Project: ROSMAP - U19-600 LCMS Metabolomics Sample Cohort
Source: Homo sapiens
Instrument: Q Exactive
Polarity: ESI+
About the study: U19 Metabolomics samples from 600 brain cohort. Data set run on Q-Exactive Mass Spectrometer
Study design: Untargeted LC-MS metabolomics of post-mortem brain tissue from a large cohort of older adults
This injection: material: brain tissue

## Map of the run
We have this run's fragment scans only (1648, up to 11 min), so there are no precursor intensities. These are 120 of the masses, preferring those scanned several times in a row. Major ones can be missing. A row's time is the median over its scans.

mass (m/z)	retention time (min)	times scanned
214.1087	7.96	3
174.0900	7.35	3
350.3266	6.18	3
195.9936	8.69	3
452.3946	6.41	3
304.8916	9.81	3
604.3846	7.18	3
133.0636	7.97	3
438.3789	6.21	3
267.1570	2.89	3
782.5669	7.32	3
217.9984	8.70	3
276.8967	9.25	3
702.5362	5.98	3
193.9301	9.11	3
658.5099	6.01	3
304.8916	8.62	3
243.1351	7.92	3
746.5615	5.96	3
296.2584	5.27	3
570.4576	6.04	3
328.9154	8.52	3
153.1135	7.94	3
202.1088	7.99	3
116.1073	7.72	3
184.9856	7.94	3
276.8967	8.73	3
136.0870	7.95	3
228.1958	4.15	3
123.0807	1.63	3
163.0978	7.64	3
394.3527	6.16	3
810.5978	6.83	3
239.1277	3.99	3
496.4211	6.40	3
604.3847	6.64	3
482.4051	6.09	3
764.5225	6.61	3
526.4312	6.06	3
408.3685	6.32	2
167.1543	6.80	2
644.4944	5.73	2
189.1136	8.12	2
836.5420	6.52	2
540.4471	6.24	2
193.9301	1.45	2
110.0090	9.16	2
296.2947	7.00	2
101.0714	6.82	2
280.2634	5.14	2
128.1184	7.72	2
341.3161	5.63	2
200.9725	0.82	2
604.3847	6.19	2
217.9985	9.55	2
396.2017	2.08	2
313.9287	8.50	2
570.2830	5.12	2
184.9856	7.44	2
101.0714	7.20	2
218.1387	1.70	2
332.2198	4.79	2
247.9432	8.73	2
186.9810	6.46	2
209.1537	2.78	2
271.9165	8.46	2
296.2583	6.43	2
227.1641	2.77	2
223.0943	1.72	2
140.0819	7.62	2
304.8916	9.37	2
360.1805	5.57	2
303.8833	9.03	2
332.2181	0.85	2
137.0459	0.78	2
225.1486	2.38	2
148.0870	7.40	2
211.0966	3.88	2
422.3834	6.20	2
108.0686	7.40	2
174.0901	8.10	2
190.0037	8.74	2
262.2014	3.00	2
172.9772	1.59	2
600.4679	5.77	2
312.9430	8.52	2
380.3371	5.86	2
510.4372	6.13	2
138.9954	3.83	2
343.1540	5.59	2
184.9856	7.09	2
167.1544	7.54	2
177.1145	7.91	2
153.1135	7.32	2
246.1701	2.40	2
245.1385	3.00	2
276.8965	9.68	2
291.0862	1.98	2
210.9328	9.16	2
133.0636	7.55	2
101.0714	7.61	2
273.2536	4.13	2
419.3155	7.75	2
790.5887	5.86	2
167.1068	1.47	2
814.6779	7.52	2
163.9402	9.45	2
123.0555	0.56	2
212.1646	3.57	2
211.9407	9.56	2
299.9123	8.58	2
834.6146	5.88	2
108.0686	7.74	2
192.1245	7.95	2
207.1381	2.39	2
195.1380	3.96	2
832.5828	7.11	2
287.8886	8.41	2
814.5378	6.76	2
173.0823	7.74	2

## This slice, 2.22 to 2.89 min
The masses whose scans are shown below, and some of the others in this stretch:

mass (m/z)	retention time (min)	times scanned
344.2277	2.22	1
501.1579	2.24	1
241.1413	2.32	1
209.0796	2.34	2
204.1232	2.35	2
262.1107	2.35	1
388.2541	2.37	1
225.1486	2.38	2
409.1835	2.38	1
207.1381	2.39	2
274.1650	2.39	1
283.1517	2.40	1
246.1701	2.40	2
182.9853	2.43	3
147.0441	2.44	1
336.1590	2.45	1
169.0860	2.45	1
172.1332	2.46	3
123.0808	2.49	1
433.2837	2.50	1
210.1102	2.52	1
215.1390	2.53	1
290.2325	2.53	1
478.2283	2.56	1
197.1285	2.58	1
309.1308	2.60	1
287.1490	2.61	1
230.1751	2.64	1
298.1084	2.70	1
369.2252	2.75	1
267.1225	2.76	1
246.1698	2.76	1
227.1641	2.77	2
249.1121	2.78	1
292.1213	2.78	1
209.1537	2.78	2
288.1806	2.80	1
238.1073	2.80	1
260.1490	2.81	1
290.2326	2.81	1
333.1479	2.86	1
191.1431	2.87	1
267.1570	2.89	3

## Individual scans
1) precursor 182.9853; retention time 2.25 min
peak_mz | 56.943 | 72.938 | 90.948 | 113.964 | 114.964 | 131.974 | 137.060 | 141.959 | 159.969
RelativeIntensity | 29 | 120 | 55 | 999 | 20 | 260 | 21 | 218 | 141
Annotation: Reads as inorganic or metal-containing ion.

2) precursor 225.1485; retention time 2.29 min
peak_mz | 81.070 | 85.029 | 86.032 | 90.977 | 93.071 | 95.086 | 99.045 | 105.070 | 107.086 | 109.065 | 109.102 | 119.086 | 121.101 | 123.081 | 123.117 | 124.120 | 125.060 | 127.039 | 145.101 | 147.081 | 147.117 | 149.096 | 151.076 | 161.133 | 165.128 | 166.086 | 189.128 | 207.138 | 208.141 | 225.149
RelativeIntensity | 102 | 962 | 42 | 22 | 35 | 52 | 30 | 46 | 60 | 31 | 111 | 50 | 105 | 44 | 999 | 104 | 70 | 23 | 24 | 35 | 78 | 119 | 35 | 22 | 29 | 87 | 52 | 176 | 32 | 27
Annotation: The ion is C13H21O3+.
Fragment ions:
81.070 C6H9+
85.029 C4H5O2+
95.086 C7H11+
105.070 C8H9+
107.086 C8H11+
109.102 C8H13+
119.086 C9H11+
121.101 C9H13+
123.081 C8H11O+
123.117 C9H15+
125.060 C7H9O2+
147.117 C11H15+ (loss of C2H6O3)
149.096 C10H13O+ (loss of C3H8O2)
189.128 C13H17O+ (loss of 2 H2O)
207.138 C13H19O2+ (loss of H2O)
225.149 C13H21O3+ precursor

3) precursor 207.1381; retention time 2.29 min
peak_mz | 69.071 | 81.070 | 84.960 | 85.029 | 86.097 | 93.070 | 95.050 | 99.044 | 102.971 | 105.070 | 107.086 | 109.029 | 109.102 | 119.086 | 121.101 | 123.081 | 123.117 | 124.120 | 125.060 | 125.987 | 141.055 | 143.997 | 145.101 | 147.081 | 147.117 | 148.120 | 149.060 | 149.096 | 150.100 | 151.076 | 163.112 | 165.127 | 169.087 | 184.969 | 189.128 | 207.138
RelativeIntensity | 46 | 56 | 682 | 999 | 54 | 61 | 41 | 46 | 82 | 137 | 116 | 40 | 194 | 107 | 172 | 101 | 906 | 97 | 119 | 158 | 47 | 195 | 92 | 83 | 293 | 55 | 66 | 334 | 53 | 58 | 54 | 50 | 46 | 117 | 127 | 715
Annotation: Ion C13H19O2+, likely [M+H]+ of C13H18O2; structure open.
Fragment ions:
69.071 C5H9+
81.070 C6H9+
85.029 C4H5O2+
93.070 C7H9+
95.050 C6H7O+
99.044 C5H7O2+
105.070 C8H9+
107.086 C8H11+
109.029 C6H5O2+ (loss of C7H14)
109.102 C8H13+ (loss of C5H6O2)
119.086 C9H11+ (loss of C4H8O2)
121.101 C9H13+ (loss of C4H6O2)
123.081 C8H11O+ (loss of C5H8O)
123.117 C9H15+ (loss of C4H4O2)
125.060 C7H9O2+ (loss of C6H10)
145.101 C11H13+ (loss of C2H6O2)
147.081 C10H11O+ (loss of C3H8O)
147.117 C11H15+ (loss of C2H4O2)
149.060 C9H9O2+ (loss of C4H10)
149.096 C10H13O+ (loss of C3H6O)
151.076 C9H11O2+ (loss of C4H8)
163.112 C11H15O+ (loss of C2H4O)
165.127 C11H17O+ (loss of C2H2O)
189.128 C13H17O+ (loss of H2O)
207.138 C13H19O2+ precursor

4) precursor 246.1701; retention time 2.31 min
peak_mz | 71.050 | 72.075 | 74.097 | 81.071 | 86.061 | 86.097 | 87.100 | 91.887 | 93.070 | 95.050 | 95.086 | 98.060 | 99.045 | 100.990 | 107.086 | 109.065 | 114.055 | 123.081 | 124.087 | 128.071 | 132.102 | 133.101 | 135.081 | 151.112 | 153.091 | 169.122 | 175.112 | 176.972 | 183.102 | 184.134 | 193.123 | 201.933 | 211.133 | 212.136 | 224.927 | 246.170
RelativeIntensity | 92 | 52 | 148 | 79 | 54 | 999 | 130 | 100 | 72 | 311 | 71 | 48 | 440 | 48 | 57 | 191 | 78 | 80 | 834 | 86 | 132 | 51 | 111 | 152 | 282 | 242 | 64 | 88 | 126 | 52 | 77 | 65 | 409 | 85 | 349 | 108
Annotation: The ion is C12H24NO4+.
Fragment ions:
71.050 C4H7O+
81.071 C6H9+
93.070 C7H9+
95.050 C6H7O+
95.086 C7H11+
99.045 C5H7O2+
107.086 C8H11+
109.065 C7H9O+
123.081 C8H11O+
133.101 C10H13+
135.081 C9H11O+
151.112 C10H15O+
153.091 C9H13O2+
169.122 C10H17O2+ (loss of C2H7NO2)
175.112 C12H15O+
183.102 C10H15O3+
184.134 C10H18NO2+ (loss of C2H6O2)
193.123 C12H17O2+ (loss of 2 H2O + NH3)
211.133 C12H19O3+ (loss of H2O + NH3)
246.170 C12H24NO4+ precursor

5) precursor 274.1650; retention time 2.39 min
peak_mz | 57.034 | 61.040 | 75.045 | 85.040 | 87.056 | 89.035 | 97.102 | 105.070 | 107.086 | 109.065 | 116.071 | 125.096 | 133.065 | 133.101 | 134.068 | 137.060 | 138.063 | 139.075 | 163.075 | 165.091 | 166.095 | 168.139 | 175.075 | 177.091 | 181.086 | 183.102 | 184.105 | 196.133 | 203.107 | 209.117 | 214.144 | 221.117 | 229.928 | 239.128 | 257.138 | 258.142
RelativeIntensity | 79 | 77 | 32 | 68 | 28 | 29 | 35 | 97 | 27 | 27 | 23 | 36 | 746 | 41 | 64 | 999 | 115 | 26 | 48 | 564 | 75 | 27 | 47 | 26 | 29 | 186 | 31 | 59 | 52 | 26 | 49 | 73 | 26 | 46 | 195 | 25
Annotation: The ion is C13H24NO5+.
Fragment ions:
57.034 C3H5O+
105.070 C8H9+
133.065 C9H9O+
133.101 C10H13+
137.060 C8H9O2+
163.075 C10H11O2+
165.091 C10H13O2+
175.075 C11H11O2+
183.102 C10H15O3+ (loss of C3H9NO2)
196.133 C11H18NO2+ (loss of C2H6O3)
203.107 C13H15O2+
214.144 C11H20NO3+ (loss of C2H4O2)
221.117 C13H17O3+ (loss of 2 H2O + NH3)
239.128 C13H19O4+ (loss of H2O + NH3)
257.138 C13H21O5+ (loss of NH3)

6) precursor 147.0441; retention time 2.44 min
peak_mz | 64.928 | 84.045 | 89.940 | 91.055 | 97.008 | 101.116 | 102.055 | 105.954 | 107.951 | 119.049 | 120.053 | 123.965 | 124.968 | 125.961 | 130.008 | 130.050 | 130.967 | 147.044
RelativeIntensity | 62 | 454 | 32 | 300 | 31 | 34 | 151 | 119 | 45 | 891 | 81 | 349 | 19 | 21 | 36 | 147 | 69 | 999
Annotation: The ion is C9H7O2+.

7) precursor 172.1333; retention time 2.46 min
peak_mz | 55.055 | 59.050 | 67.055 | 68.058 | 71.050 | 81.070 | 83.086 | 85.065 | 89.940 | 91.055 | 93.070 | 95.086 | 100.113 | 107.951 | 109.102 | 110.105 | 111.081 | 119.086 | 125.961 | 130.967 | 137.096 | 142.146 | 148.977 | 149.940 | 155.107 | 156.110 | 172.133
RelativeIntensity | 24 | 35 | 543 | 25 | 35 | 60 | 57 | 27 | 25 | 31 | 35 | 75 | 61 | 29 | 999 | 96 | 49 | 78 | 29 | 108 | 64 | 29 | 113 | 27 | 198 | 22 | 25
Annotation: Ion C9H18NO2+, likely [M+NH4]+ of C9H14O2; structure open.
Fragment ions:
67.055 C5H7+
81.070 C6H9+ (loss of C3H9NO2)
83.086 C6H11+ (loss of C3H7NO2)
95.086 C7H11+ (loss of C2H7NO2)
109.102 C8H13+ (loss of CH5NO2)
111.081 C7H11O+ (loss of C2H7NO)
119.086 C9H11+ (loss of 2 H2O + NH3)
137.096 C9H13O+ (loss of H2O + NH3)
155.107 C9H15O2+ (loss of NH3)
172.133 C9H18NO2+ precursor

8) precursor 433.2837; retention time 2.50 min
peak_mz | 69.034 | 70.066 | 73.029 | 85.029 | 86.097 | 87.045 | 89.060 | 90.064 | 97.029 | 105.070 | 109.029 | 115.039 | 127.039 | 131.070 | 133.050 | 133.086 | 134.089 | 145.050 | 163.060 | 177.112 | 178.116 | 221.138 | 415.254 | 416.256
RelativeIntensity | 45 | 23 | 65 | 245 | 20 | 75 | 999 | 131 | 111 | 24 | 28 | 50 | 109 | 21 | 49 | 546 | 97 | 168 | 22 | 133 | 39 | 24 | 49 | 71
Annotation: Tentatively Nonaethylene glycol, OCCOCCOCCOCCOCCOCCOCCOCCOCCO (C18H38O10, [M+NH4]+). The selected precursor is its M+1 isotope peak.

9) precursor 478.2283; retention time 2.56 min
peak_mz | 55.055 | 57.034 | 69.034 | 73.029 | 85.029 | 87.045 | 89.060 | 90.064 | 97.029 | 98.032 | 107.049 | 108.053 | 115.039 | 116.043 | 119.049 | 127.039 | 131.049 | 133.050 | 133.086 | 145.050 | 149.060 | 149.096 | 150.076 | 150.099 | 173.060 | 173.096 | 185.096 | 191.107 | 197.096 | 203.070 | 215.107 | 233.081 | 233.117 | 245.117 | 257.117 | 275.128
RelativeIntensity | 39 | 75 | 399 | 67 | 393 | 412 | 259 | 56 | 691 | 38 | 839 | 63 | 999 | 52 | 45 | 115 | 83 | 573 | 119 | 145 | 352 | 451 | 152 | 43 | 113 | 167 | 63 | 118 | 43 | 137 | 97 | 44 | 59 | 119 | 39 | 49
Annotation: C21H32O11, [M+NH4]+, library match (level 2). SMILES CC(CCc1ccc(O)cc1)OC1OC(COC2OCC(O)(CO)C2O)C(O)C(O)C1O Regioisomers cannot be ruled out by MS2. (Lipids and lipid-like molecules / Fatty Acyls).
Fragment ions:
55.055 C4H7+
57.034 C3H5O+
69.034 C4H5O+
73.029 C3H5O2+
85.029 C4H5O2+
87.045 C4H7O2+
97.029 C5H5O2+
107.049 C7H7O+
115.039 C5H7O3+
119.049 C8H7O+
127.039 C6H7O3+
131.049 C9H7O+
133.050 C5H9O4+
145.050 C6H9O4+
149.060 C9H9O2+
149.096 C10H13O+
150.076 C5H12NO4+
173.060 C11H9O2+
173.096 C12H13O+
185.096 C13H13O+
191.107 C12H15O2+
197.096 C14H13O+
203.070 C12H11O3+
215.107 C14H15O2+
233.081 C13H13O4+
233.117 C14H17O3+
245.117 C15H17O3+

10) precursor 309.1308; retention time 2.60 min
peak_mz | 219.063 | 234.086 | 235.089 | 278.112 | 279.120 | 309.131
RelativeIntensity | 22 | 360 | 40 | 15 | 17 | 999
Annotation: Ion C14H22NaO6+, likely [M+Na]+ of C14H22O6; structure open. Class: Benzene and substituted derivatives.
Fragment ions:
219.063 C10H12NaO4+ (loss of C4H10O2)
234.086 C11H15NaO4+•
309.131 C14H22NaO6+ precursor
Possible structures for C14H22O6 [M+Na]+ (probability):
COc1cc(CCCO)cc(OC)c1OC(CO)CO, p=0.48
not listed, p=0.52

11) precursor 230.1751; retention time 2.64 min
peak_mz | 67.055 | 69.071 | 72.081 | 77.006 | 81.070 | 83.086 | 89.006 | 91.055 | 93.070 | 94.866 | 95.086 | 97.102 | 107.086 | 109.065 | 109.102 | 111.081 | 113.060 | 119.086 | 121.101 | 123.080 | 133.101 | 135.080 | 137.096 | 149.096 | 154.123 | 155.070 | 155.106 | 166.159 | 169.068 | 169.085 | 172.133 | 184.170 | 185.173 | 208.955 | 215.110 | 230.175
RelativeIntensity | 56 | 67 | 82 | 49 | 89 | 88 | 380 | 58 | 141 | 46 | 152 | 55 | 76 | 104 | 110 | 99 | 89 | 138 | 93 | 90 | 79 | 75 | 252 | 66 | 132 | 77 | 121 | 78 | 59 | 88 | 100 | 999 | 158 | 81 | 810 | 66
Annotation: The ion is C12H24NO3+.
Fragment ions:
67.055 C5H7+
69.071 C5H9+
72.081 C4H10N+
81.070 C6H9+
83.086 C6H11+
91.055 C7H7+
93.070 C7H9+
95.086 C7H11+
97.102 C7H13+
107.086 C8H11+
109.065 C7H9O+
109.102 C8H13+
111.081 C7H11O+
113.060 C6H9O2+
119.086 C9H11+
121.101 C9H13+
123.080 C8H11O+
133.101 C10H13+
135.080 C9H11O+
137.096 C9H13O+
149.096 C10H13O+
154.123 C9H16NO+ (loss of C3H8O2)
155.106 C9H15O2+ (loss of C3H9NO)
166.159 C11H20N+ (loss of CH2O2 + H2O)
172.133 C9H18NO2+ (loss of C3H6O)
184.170 C11H22NO+ (loss of CH2O2)
230.175 C12H24NO3+ precursor

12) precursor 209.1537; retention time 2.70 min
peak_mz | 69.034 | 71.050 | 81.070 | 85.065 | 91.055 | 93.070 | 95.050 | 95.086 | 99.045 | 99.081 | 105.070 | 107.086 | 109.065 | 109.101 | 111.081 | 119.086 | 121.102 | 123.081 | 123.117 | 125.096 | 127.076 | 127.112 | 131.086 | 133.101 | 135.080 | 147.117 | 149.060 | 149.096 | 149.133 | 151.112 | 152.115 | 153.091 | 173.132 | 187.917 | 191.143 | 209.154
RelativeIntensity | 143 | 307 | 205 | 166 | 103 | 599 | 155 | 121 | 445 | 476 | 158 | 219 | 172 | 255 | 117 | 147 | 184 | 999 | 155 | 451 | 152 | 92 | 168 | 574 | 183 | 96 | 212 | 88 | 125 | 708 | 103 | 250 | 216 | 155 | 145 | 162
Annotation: The ion is C13H21O2+.
Fragment ions:
69.034 C4H5O+
71.050 C4H7O+
81.070 C6H9+
85.065 C5H9O+
91.055 C7H7+
93.070 C7H9+
95.050 C6H7O+
95.086 C7H11+
99.045 C5H7O2+
99.081 C6H11O+
105.070 C8H9+
107.086 C8H11+
109.065 C7H9O+
109.101 C8H13+
111.081 C7H11O+ (loss of C6H10O)
119.086 C9H11+ (loss of C4H10O2)
121.102 C9H13+ (loss of C4H8O2)
123.081 C8H11O+ (loss of C5H10O)
123.117 C9H15+ (loss of C4H6O2)
125.096 C8H13O+ (loss of C5H8O)
127.076 C7H11O2+ (loss of C6H10)
127.112 C8H15O+ (loss of C5H6O)
131.086 C10H11+
133.101 C10H13+ (loss of C3H8O2)
135.080 C9H11O+ (loss of C4H10O)
147.117 C11H15+ (loss of C2H6O2)
149.096 C10H13O+ (loss of C3H8O)
149.133 C11H17+ (loss of C2H4O2)
151.112 C10H15O+ (loss of C3H6O)
153.091 C9H13O2+ (loss of C4H8)
173.132 C13H17+ (loss of 2 H2O)
191.143 C13H19O+ (loss of H2O)
209.154 C13H21O2+ precursor

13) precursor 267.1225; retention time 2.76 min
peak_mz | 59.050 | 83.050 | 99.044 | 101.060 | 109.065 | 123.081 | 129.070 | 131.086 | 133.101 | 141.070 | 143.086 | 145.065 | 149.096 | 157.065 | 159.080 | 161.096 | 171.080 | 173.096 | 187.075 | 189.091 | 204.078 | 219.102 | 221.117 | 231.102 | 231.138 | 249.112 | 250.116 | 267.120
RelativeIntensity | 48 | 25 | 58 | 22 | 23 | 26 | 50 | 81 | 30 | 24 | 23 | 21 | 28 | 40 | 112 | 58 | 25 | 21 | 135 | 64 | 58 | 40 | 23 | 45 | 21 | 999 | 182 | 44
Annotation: Ion C14H19O5+, likely [M+H]+ of C14H18O5; structure open.
Fragment ions:
59.050 C3H7O+
99.044 C5H7O2+
129.070 C10H9+
131.086 C10H11+
157.065 C11H9O+
159.080 C11H11O+
161.096 C11H13O+
187.075 C12H11O2+
189.091 C12H13O2+ (loss of C2H6O3)
219.102 C13H15O3+ (loss of CH4O2)
231.102 C14H15O3+ (loss of 2 H2O)
249.112 C14H17O4+ (loss of H2O)

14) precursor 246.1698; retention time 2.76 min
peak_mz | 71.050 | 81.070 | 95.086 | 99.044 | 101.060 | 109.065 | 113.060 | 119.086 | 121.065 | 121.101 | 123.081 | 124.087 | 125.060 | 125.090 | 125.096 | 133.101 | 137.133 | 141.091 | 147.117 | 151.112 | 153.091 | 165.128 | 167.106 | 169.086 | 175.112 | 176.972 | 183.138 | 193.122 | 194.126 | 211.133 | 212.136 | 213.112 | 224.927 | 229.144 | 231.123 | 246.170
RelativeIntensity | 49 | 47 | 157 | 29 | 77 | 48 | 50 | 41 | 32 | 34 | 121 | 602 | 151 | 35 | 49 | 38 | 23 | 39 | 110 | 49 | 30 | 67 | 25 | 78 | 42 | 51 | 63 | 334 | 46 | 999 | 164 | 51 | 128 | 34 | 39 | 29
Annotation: Ion C12H24NO4+, likely [M+NH4]+ of C12H20O4; structure open.
Fragment ions:
71.050 C4H7O+
81.070 C6H9+
95.086 C7H11+
101.060 C5H9O2+
109.065 C7H9O+
113.060 C6H9O2+
119.086 C9H11+
123.081 C8H11O+
125.060 C7H9O2+
125.096 C8H13O+
147.117 C11H15+
151.112 C10H15O+
165.128 C11H17O+
169.086 C9H13O3+
175.112 C12H15O+
183.138 C11H19O2+ (loss of CH5NO2)
193.122 C12H17O2+ (loss of 2 H2O + NH3)
211.133 C12H19O3+ (loss of H2O + NH3)
246.170 C12H24NO4+ precursor

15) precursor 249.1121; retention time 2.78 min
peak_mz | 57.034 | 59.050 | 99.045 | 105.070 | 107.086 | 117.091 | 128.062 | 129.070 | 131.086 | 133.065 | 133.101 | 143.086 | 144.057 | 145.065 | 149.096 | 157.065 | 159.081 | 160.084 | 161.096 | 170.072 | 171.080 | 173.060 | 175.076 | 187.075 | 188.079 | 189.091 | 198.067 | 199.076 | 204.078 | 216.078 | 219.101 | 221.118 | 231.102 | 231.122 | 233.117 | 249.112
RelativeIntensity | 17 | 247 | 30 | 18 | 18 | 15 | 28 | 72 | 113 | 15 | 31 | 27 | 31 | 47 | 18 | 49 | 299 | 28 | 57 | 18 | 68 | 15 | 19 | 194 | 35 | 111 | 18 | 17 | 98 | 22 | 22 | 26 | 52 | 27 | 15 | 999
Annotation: Appears at about the same time as scan 13, and together they fit one molecule, C14H18O5, as [M+H]+ there and [M+H-H2O]+ here. So this ion is probably C14H17O4+.
Fragment ions:
57.034 C3H5O+
59.050 C3H7O+
99.045 C5H7O2+
105.070 C8H9+
107.086 C8H11+
117.091 C6H13O2+
129.070 C10H9+
131.086 C10H11+
133.065 C9H9O+
133.101 C10H13+
143.086 C11H11+
144.057 C10H8O+•
145.065 C10H9O+
149.096 C10H13O+
157.065 C11H9O+ (loss of C3H8O3)
159.081 C11H11O+ (loss of C3H6O3)
161.096 C11H13O+ (loss of C3H4O3)
171.080 C12H11O+ (loss of C2H6O3)
173.060 C11H9O2+ (loss of C3H8O2)
175.076 C11H11O2+ (loss of C3H6O2)
187.075 C12H11O2+ (loss of C2H6O2)
189.091 C12H13O2+ (loss of C2H4O2)
199.076 C13H11O2+
204.078 C12H12O3+•
219.101 C13H15O3+ (loss of CH2O)
221.118 C13H17O3+ (loss of CO)
231.102 C14H15O3+ (loss of H2O)
249.112 C14H17O4+ precursor

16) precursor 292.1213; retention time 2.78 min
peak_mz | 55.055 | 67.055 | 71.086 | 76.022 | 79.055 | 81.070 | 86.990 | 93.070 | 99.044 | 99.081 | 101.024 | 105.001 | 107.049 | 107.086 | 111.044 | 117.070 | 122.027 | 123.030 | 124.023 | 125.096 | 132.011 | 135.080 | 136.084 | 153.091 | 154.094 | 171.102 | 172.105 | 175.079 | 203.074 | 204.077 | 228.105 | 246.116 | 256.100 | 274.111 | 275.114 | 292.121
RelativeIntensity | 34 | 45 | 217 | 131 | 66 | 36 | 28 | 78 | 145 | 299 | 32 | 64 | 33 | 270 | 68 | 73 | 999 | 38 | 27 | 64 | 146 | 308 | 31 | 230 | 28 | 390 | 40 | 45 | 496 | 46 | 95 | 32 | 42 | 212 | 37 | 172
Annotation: Ion C12H22NO5S+, likely [M+H]+ of C12H21NO5S; structure open. Class: Carboxylic acids and derivatives.
Fragment ions:
67.055 C5H7+
71.086 C5H11+
76.022 C2H6NS+
79.055 C6H7+
93.070 C7H9+
99.044 C5H7O2+
99.081 C6H11O+
105.001 C3H5O2S+
107.086 C8H11+
111.044 C6H7O2+
117.070 C9H9+
122.027 C3H8NO2S+
125.096 C8H13O+
132.011 C4H6NO2S+
135.080 C9H11O+
153.091 C9H13O2+
171.102 C9H15O3+
175.079 C8H15O2S+
203.074 C9H15O3S+ (loss of C3H7NO2)
228.105 C11H18NO2S+ (loss of CH2O2 + H2O)
256.100 C12H18NO3S+ (loss of 2 H2O)
274.111 C12H20NO4S+ (loss of H2O)
292.121 C12H22NO5S+ precursor

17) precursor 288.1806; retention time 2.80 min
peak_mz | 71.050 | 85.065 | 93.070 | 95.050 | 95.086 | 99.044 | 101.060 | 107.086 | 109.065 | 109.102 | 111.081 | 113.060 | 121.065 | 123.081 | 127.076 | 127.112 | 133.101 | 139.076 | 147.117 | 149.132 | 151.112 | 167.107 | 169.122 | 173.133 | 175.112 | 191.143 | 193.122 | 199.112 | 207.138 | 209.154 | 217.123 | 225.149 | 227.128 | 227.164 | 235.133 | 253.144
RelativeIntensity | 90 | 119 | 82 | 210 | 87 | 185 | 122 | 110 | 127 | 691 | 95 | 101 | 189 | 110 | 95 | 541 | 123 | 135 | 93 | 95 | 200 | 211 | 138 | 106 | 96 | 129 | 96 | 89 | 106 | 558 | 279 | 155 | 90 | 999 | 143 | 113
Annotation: Ion C14H26NO5+, likely [M+NH4]+ of C14H22O5; structure open.
Fragment ions:
71.050 C4H7O+
85.065 C5H9O+
93.070 C7H9+
95.050 C6H7O+
95.086 C7H11+
99.044 C5H7O2+
101.060 C5H9O2+
107.086 C8H11+
109.065 C7H9O+
109.102 C8H13+
111.081 C7H11O+
113.060 C6H9O2+
121.065 C8H9O+
123.081 C8H11O+
127.076 C7H11O2+
127.112 C8H15O+
133.101 C10H13+
139.076 C8H11O2+
147.117 C11H15+
149.132 C11H17+
151.112 C10H15O+
167.107 C10H15O2+
169.122 C10H17O2+
173.133 C13H17+
175.112 C12H15O+
191.143 C13H19O+
193.122 C12H17O2+
199.112 C14H15O+
207.138 C13H19O2+
209.154 C13H21O2+ (loss of CH5NO3)
217.123 C14H17O2+
225.149 C13H21O3+ (loss of CH5NO2)
227.128 C12H19O4+ (loss of C2H7NO)
227.164 C13H23O3+ (loss of CH3NO2)
235.133 C14H19O3+ (loss of 2 H2O + NH3)
253.144 C14H21O4+ (loss of H2O + NH3)

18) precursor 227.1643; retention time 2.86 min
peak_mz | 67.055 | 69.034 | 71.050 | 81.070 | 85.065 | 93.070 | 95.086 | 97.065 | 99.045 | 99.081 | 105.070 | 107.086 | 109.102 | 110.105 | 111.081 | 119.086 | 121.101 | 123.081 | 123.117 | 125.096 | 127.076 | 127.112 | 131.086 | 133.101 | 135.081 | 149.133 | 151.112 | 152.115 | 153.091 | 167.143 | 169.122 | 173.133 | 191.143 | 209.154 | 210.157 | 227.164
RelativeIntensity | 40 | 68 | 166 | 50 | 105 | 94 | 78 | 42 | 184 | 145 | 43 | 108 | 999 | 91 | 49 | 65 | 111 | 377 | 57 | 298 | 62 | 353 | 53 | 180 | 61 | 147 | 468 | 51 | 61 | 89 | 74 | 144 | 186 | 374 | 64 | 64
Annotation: The ion is C13H23O3+.
Fragment ions:
69.034 C4H5O+
71.050 C4H7O+
81.070 C6H9+
85.065 C5H9O+
93.070 C7H9+
95.086 C7H11+
97.065 C6H9O+
99.045 C5H7O2+
99.081 C6H11O+
105.070 C8H9+
107.086 C8H11+
109.102 C8H13+
111.081 C7H11O+
119.086 C9H11+
121.101 C9H13+
123.081 C8H11O+
123.117 C9H15+
125.096 C8H13O+
127.076 C7H11O2+
127.112 C8H15O+
131.086 C10H11+
133.101 C10H13+
149.133 C11H17+ (loss of C2H6O3)
151.112 C10H15O+ (loss of C3H8O2)
153.091 C9H13O2+ (loss of C4H10O)
167.143 C11H19O+ (loss of C2H4O2)
169.122 C10H17O2+ (loss of C3H6O)
173.133 C13H17+ (loss of 3 H2O)
191.143 C13H19O+ (loss of 2 H2O)
209.154 C13H21O2+ (loss of H2O)
227.164 C13H23O3+ precursor

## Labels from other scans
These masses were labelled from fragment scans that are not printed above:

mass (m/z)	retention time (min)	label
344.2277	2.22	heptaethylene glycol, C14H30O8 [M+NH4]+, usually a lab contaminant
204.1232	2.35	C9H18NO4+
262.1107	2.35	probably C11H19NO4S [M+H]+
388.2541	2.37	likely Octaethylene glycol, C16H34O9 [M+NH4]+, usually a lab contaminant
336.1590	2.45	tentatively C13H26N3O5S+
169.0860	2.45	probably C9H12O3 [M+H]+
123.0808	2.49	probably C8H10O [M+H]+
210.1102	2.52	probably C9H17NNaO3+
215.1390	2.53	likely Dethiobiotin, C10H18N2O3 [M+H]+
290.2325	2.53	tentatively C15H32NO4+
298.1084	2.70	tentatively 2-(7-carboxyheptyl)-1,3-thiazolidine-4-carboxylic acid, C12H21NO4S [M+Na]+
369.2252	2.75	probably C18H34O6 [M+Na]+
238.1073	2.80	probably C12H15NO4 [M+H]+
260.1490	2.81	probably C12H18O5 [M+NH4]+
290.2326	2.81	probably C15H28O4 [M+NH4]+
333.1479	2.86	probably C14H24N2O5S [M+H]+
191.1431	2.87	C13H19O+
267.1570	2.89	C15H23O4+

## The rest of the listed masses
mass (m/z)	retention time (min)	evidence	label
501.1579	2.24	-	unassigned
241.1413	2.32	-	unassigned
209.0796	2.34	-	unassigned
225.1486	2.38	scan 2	C13H21O3+
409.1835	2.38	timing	probably [M+K]+ of the molecule that gives 388.2541 (likely Octaethylene glycol), usually a lab contaminant
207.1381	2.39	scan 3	probably C13H18O2 [M+H]+
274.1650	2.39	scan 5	C13H24NO5+
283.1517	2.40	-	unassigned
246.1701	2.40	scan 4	C12H24NO4+
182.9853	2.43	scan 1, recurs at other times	probably an inorganic or metal-containing ion (perhaps background, or a peak's tail)
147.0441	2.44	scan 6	probably C9H7O2+
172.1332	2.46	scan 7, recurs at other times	probably C9H14O2 [M+NH4]+ (perhaps background, or a peak's tail)
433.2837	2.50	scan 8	perhaps an isotope peak of C18H42NO10+
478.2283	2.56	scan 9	putatively CC(CCc1ccc(O)cc1)OC1OC(COC2OCC(O)(CO)C2O)C(O)C(O)C1O or an isomer, C21H32O11 [M+NH4]+
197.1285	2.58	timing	probably [M+H-H2O]+ of the molecule that gives 215.1390 (likely Dethiobiotin)
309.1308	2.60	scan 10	probably C14H22O6 [M+Na]+
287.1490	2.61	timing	probably [M+H]+ of the molecule that gives 309.1308 (C14H22O6)
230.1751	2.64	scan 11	C12H24NO3+
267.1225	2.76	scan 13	probably C14H18O5 [M+H]+
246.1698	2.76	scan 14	probably C12H20O4 [M+NH4]+
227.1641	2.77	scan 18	C13H23O3+
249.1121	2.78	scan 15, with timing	probably [M+H-H2O]+ of the molecule that gives 267.1225 (C14H18O5)
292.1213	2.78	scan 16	probably C12H21NO5S [M+H]+
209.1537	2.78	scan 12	C13H21O2+
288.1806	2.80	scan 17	probably C14H22O5 [M+NH4]+

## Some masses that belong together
- At 2.37 min, 2 masses probably come from one molecule, likely Octaethylene glycol (C16H34O9), usually a lab contaminant: 388.2541 [M+NH4]+ and 409.1835 [M+K]+.
- At 2.53 min, 2 masses probably come from one molecule, likely Dethiobiotin (C10H18N2O3): 215.1390 [M+H]+ and 197.1285 [M+H-H2O]+.
- At 2.60 min, 2 masses probably come from one molecule, C14H22O6: 309.1308 [M+Na]+ and 287.1490 [M+H]+.
- At 2.76 min, 2 masses probably come from one molecule, C14H18O5: 267.1225 [M+H]+ and 249.1121 [M+H-H2O]+.